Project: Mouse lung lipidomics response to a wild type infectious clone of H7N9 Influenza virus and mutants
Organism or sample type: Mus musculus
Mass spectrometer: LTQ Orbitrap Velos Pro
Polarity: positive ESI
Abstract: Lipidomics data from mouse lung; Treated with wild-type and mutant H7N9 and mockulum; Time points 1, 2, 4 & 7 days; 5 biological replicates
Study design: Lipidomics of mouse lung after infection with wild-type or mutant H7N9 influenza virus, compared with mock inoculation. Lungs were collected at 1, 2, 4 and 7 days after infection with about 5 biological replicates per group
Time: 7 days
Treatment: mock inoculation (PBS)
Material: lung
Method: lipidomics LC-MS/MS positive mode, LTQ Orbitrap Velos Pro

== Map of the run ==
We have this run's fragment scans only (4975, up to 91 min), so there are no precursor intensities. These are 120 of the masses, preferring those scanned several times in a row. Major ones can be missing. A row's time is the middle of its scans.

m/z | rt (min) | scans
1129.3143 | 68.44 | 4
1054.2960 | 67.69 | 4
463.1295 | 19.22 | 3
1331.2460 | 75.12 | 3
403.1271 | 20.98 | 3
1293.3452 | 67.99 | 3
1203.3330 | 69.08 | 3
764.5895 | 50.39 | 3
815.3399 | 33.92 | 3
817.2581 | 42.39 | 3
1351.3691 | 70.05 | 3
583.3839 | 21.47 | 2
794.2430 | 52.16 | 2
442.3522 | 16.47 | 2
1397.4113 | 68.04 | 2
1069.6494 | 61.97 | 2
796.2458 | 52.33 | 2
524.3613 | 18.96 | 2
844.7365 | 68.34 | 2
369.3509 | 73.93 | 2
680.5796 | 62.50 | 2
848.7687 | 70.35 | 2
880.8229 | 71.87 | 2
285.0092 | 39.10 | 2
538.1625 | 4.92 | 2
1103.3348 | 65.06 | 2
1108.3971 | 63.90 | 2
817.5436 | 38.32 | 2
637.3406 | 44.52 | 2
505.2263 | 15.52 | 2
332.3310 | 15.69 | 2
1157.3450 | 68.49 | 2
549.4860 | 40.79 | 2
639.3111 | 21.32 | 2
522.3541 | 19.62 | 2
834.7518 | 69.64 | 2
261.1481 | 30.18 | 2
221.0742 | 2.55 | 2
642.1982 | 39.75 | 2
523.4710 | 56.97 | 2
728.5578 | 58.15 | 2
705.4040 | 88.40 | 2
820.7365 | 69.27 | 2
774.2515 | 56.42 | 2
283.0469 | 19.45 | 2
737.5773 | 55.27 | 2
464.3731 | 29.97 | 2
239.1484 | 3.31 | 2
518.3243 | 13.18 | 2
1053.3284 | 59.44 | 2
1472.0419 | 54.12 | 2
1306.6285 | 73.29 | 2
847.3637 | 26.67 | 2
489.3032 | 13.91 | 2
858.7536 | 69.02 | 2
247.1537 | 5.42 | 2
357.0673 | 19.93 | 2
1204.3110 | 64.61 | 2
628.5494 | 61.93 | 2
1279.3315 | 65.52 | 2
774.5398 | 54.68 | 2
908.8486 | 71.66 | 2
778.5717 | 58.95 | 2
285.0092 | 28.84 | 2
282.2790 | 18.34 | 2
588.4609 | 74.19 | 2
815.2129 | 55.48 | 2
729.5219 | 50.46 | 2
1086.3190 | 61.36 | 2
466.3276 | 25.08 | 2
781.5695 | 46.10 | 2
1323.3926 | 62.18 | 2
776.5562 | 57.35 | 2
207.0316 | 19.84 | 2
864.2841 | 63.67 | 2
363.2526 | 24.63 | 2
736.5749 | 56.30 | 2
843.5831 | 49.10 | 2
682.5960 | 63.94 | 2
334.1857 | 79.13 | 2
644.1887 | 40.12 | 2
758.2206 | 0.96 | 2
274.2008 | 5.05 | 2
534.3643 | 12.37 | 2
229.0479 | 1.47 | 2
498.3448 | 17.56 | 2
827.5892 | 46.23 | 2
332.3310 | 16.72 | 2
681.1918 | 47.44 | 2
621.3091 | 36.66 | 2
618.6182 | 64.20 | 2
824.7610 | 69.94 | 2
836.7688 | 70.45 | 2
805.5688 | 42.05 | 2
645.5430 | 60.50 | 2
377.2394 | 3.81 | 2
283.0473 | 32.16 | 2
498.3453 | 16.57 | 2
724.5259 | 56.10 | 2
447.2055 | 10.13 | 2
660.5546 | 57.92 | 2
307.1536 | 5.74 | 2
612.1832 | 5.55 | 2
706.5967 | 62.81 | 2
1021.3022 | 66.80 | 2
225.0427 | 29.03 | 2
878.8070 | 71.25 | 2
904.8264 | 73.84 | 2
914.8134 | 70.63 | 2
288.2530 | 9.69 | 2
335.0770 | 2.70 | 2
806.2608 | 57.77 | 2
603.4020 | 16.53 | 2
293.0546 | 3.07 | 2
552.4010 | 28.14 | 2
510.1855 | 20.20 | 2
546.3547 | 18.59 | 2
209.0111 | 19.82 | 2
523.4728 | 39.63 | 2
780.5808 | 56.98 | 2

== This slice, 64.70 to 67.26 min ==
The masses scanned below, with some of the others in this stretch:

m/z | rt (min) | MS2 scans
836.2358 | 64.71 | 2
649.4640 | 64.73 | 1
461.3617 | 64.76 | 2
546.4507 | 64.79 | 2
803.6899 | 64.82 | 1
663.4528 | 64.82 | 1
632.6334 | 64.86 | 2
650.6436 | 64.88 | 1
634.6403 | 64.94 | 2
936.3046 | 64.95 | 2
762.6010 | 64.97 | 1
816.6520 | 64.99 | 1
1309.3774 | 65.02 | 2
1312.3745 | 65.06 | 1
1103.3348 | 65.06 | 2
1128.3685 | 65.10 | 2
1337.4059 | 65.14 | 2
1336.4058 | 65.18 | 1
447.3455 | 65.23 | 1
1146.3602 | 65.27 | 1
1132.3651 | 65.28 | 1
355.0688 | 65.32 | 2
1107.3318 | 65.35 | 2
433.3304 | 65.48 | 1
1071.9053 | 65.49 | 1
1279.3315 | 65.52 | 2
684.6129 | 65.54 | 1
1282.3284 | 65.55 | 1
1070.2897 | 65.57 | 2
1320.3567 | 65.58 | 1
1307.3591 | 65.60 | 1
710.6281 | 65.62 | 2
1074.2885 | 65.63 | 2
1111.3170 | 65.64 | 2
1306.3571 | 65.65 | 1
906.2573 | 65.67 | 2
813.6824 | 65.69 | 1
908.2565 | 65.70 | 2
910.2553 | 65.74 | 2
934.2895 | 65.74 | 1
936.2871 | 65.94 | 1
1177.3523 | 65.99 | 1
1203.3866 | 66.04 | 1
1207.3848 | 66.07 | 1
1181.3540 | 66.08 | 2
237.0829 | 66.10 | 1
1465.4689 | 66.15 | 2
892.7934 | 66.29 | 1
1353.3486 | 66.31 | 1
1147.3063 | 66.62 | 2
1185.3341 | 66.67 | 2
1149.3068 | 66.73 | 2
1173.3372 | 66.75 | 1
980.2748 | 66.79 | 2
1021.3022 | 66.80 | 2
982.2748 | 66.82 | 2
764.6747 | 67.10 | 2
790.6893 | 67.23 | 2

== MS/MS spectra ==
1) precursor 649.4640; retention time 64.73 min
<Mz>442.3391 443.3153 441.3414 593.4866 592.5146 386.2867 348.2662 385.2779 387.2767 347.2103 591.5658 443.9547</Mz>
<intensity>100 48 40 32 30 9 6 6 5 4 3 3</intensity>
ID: Ion formula probably C42H64O3P+. The selected precursor is its M+2 isotope peak.

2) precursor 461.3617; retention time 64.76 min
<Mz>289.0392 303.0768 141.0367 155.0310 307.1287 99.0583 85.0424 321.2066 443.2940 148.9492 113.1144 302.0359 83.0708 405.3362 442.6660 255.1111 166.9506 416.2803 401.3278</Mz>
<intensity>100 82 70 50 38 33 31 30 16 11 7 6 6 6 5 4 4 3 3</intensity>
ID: The ion is C29H49O4+. This scan alone may not settle the call. Much of the strong signal is not assigned to this ion.

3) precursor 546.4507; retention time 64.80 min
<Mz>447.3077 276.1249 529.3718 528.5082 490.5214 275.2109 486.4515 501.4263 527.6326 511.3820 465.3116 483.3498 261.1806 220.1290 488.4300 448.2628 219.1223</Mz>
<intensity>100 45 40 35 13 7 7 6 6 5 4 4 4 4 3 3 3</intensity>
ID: The ion is C34H60NO4+. This scan alone may not settle the call.

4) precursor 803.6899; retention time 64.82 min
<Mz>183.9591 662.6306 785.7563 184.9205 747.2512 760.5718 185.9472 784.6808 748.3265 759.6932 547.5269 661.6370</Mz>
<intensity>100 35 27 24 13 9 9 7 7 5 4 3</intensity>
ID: Ion formula probably C46H94N2O6P+. The selected precursor is its M+2 isotope peak.

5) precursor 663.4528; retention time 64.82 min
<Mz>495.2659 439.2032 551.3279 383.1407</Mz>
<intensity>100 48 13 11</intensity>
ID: Likely Tris(2,4-di-tert-butylphenyl)phosphate, CC(C)(C)c1ccc(OP(=O)(Oc2ccc(C(C)(C)C)cc2C(C)(C)C)Oc2ccc(C(C)(C)C)cc2C(C)(C)C)c(C(C)(C)C)c1 or a close isomer (C42H63O4P, [M+H]+). (p = 0.83). Class: Organic phosphoric acids and derivatives.
Peak assignments:
  m/z 383.1407 C22H24O4P+
  m/z 439.2032 C26H32O4P+
  m/z 495.2659 C30H40O4P+
  m/z 551.3279 C34H48O4P+
Chance of each structure for C42H63O4P [M+H]+:
  Tris(2,4-di-tert-butylphenyl)phosphate, CC(C)(C)c1ccc(OP(=O)(Oc2ccc(C(C)(C)C)cc2C(C)(C)C)Oc2ccc(C(C)(C)C)cc2C(C)(C)C)c(C(C)(C)C)c1 (0.43)
  tris(3,5-ditert-butylphenyl) phosphate, CC(C)(C)c1cc(OP(=O)(Oc2cc(C(C)(C)C)cc(C(C)(C)C)c2)Oc2cc(C(C)(C)C)cc(C(C)(C)C)c2)cc(C(C)(C)C)c1 (0.03)
  other (0.54)

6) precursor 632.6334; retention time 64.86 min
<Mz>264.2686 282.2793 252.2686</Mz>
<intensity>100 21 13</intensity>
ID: [M+H-H2O]+ of Cer 18:1;O2/24:0, C42H83NO3 (rule-based lipid annotation). Double-bond positions are not determined.
Peak assignments:
  m/z 252.2686 C17H34N+
  m/z 264.2686 C18H34N+
  m/z 282.2793 C18H36NO+

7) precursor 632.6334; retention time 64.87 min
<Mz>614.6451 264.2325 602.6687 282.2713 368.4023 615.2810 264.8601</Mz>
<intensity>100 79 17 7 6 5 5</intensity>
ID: The ion is C42H82NO2+. This scan alone may not settle the call. Much of the strong signal is not assigned to this ion.

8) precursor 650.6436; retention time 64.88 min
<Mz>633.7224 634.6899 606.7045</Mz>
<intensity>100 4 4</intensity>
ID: Ion formula probably C42H84NO3+. Much of the strong signal is not assigned to this ion.

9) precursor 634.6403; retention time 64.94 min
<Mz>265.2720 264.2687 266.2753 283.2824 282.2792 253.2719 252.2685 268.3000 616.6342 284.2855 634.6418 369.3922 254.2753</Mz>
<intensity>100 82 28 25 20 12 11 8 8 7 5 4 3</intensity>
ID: Ion formula probably C42H82NO2+. The selected precursor is its M+2 isotope peak.

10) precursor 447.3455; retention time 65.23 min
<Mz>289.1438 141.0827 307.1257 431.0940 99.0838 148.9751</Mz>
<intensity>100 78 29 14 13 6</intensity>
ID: Ion formula probably C28H47O4+. Much of the strong signal is not assigned to this ion.

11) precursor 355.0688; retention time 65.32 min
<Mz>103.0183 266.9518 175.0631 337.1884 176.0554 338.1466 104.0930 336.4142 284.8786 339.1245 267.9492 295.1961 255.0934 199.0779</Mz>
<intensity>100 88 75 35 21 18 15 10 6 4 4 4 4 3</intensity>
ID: Likely siloxane background ion. This scan alone may not settle the call. (p = 0.93)

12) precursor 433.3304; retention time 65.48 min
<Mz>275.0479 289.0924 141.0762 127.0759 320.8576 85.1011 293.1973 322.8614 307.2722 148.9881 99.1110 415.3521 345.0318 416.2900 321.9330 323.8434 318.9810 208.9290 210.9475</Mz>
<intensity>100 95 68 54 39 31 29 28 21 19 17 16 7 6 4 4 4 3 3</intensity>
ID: Fragments with one fitting formula: 127.0759 C7H11O2+, 85.1011 C6H13+. No formula scored well. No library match.

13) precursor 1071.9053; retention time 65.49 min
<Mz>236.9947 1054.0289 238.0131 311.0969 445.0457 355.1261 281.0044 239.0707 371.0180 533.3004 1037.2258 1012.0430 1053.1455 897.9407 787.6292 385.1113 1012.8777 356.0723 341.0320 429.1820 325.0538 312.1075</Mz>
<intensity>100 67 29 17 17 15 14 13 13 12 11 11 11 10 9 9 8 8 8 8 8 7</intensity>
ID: Ion formula probably C72H120NaO4+. This ion alone may not settle the call. Much of the strong signal is not assigned to this ion.

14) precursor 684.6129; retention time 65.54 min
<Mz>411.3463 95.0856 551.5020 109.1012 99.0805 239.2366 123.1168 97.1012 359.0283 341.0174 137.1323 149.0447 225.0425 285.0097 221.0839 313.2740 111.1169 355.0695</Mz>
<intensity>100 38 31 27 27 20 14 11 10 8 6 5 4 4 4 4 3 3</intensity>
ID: triacylglycerol; TG 38:0; C41H78O6; [M+NH4]+.
Peak assignments:
  m/z 95.0856 C7H11+
  m/z 97.1012 C7H13+
  m/z 99.0805 C6H11O+
  m/z 109.1012 C8H13+
  m/z 123.1168 C9H15+
  m/z 137.1323 C10H17+
  m/z 149.0447 C5H9O5+
  m/z 239.2366 C16H31O+
  m/z 411.3463 C25H47O4+
  m/z 551.5020 C35H67O4+

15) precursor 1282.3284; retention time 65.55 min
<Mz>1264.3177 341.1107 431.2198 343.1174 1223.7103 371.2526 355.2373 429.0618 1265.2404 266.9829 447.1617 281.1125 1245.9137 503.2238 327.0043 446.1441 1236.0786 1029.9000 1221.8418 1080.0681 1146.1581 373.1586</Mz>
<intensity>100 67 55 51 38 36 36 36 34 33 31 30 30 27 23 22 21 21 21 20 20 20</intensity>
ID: The ion is C63H58Cl2N9O17+. (p = 0.91).
Peak assignments:
  m/z 1264.3177 C63H56Cl2N9O16+

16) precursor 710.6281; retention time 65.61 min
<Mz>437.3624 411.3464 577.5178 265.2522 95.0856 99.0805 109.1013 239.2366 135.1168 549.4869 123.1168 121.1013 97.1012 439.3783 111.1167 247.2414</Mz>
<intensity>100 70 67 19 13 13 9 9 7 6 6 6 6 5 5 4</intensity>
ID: [M+NH4]+ of TG 40:1, C43H80O6 (rule-based lipid annotation). Only the total of carbons and double bonds is known.
Peak assignments:
  m/z 95.0856 C7H11+
  m/z 97.1012 C7H13+
  m/z 99.0805 C6H11O+
  m/z 109.1013 C8H13+
  m/z 111.1167 C8H15+
  m/z 121.1013 C9H13+
  m/z 123.1168 C9H15+
  m/z 135.1168 C10H15+
  m/z 239.2366 C16H31O+
  m/z 247.2414 C18H31+
  m/z 265.2522 C18H33O+
  m/z 411.3464 C25H47O4+
  m/z 437.3624 C27H49O4+
  m/z 439.3783 C27H51O4+
  m/z 549.4869 C35H65O4+
  m/z 577.5178 C37H69O4+

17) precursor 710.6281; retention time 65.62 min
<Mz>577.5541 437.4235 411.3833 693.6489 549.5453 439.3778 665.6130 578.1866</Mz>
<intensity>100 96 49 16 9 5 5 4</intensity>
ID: Ion formula probably C43H84NO6+. (p = 0.59).
Peak assignments:
  m/z 411.3833 C26H51O3+
  m/z 439.3778 C27H51O4+
  m/z 577.5541 C38H73O3+

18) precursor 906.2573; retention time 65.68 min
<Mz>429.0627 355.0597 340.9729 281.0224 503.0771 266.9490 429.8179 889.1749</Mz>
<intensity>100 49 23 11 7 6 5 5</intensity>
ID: Likely siloxane background ion. This scan alone may not settle the call. (p = 0.93)

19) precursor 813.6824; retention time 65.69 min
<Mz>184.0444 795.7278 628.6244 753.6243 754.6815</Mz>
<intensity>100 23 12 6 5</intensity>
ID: Ion formula probably C47H94N2O6P+. (p = 0.53).
Peak assignments:
  m/z 753.6243 C44H86N2O5P+
  m/z 754.6815 C46H93NO4P+

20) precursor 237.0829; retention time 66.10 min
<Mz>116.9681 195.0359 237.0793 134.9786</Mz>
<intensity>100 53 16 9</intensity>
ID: Likely inorganic or metal-containing ion. (p = 0.93)

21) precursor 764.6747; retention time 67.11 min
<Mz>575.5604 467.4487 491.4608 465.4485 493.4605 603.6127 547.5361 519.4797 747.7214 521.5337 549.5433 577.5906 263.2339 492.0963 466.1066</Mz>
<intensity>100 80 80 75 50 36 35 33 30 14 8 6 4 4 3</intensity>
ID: Ion formula probably C47H90NO6+.

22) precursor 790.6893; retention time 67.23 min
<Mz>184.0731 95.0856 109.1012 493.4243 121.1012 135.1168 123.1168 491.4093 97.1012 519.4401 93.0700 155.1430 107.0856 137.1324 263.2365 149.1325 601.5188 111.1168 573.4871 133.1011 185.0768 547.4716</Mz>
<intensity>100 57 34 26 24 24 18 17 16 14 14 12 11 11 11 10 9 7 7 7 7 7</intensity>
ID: triacylglycerol; TG 46:3; C49H88O6; [M+NH4]+. Only the total of carbons and double bonds is known.
Peak assignments:
  m/z 93.0700 C7H9+
  m/z 95.0856 C7H11+
  m/z 97.1012 C7H13+
  m/z 107.0856 C8H11+
  m/z 109.1012 C8H13+
  m/z 111.1168 C8H15+
  m/z 121.1012 C9H13+
  m/z 123.1168 C9H15+
  m/z 133.1011 C10H13+
  m/z 135.1168 C10H15+
  m/z 137.1324 C10H17+
  m/z 149.1325 C11H17+
  m/z 155.1430 C10H19O+
  m/z 263.2365 C18H31O+
  m/z 491.4093 C31H55O4+
  m/z 493.4243 C31H57O4+
  m/z 519.4401 C33H59O4+
  m/z 547.4716 C35H63O4+
  m/z 573.4871 C37H65O4+
  m/z 601.5188 C39H69O4+

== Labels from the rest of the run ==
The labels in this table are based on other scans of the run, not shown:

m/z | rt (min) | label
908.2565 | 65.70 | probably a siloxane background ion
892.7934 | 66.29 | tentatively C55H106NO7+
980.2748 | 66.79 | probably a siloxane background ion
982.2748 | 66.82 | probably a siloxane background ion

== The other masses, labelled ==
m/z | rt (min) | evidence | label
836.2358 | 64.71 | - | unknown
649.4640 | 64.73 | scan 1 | perhaps an isotope peak of C42H64O3P+
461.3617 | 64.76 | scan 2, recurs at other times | probably C29H49O4+ (the spectrum may be mixed) (perhaps background, or a peak's tail)
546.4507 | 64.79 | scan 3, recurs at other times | probably C34H60NO4+ (perhaps background, or a peak's tail)
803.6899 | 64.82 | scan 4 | perhaps an isotope peak of C46H94N2O6P+
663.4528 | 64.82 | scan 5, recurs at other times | likely Tris(2,4-di-tert-butylphenyl)phosphate or an isomer, C42H63O4P [M+H]+, usually a lab contaminant (perhaps background, or a peak's tail)
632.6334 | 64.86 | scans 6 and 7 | Cer 18:1;O2/24:0, C42H83NO3 [M+H-H2O]+
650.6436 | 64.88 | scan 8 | tentatively C42H84NO3+ (the spectrum may be mixed)
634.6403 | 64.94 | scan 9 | perhaps an isotope peak of C42H82NO2+
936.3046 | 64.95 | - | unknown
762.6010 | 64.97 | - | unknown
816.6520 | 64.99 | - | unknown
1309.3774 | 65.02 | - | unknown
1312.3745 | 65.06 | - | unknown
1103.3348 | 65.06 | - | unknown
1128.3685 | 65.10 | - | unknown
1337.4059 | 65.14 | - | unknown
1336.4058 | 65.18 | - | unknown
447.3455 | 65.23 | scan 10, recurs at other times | tentatively C28H47O4+ (the spectrum may be mixed) (perhaps background, or a peak's tail)
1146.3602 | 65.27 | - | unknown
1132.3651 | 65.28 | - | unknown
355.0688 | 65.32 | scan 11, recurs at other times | probably a siloxane background ion (perhaps background, or a peak's tail)
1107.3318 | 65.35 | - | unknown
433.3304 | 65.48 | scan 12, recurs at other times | unknown (perhaps background, or a peak's tail)
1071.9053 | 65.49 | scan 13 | tentatively C72H120NaO4+ (the spectrum may be mixed)
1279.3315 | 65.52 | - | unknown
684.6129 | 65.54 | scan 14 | TG 38:0, C41H78O6 [M+NH4]+
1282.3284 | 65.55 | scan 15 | C63H58Cl2N9O17+
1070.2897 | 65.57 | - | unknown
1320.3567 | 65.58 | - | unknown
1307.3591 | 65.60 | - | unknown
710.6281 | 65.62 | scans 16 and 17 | TG 40:1, C43H80O6 [M+NH4]+
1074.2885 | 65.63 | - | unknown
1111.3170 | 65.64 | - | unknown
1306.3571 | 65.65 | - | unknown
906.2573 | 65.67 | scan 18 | probably a siloxane background ion
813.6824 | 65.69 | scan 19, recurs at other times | tentatively C47H94N2O6P+ (perhaps background, or a peak's tail)
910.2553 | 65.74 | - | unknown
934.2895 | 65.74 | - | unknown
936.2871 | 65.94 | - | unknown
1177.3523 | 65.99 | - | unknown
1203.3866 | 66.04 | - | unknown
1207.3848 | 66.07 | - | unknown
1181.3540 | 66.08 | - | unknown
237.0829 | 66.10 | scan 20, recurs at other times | probably an inorganic or metal-containing ion (perhaps background, or a peak's tail)
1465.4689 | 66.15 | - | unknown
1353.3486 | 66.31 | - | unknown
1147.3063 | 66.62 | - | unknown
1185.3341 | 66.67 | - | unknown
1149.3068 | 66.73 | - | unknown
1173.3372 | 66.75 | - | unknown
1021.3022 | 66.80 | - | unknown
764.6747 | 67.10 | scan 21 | tentatively C47H90NO6+
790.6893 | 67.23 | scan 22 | TG 46:3, C49H88O6 [M+NH4]+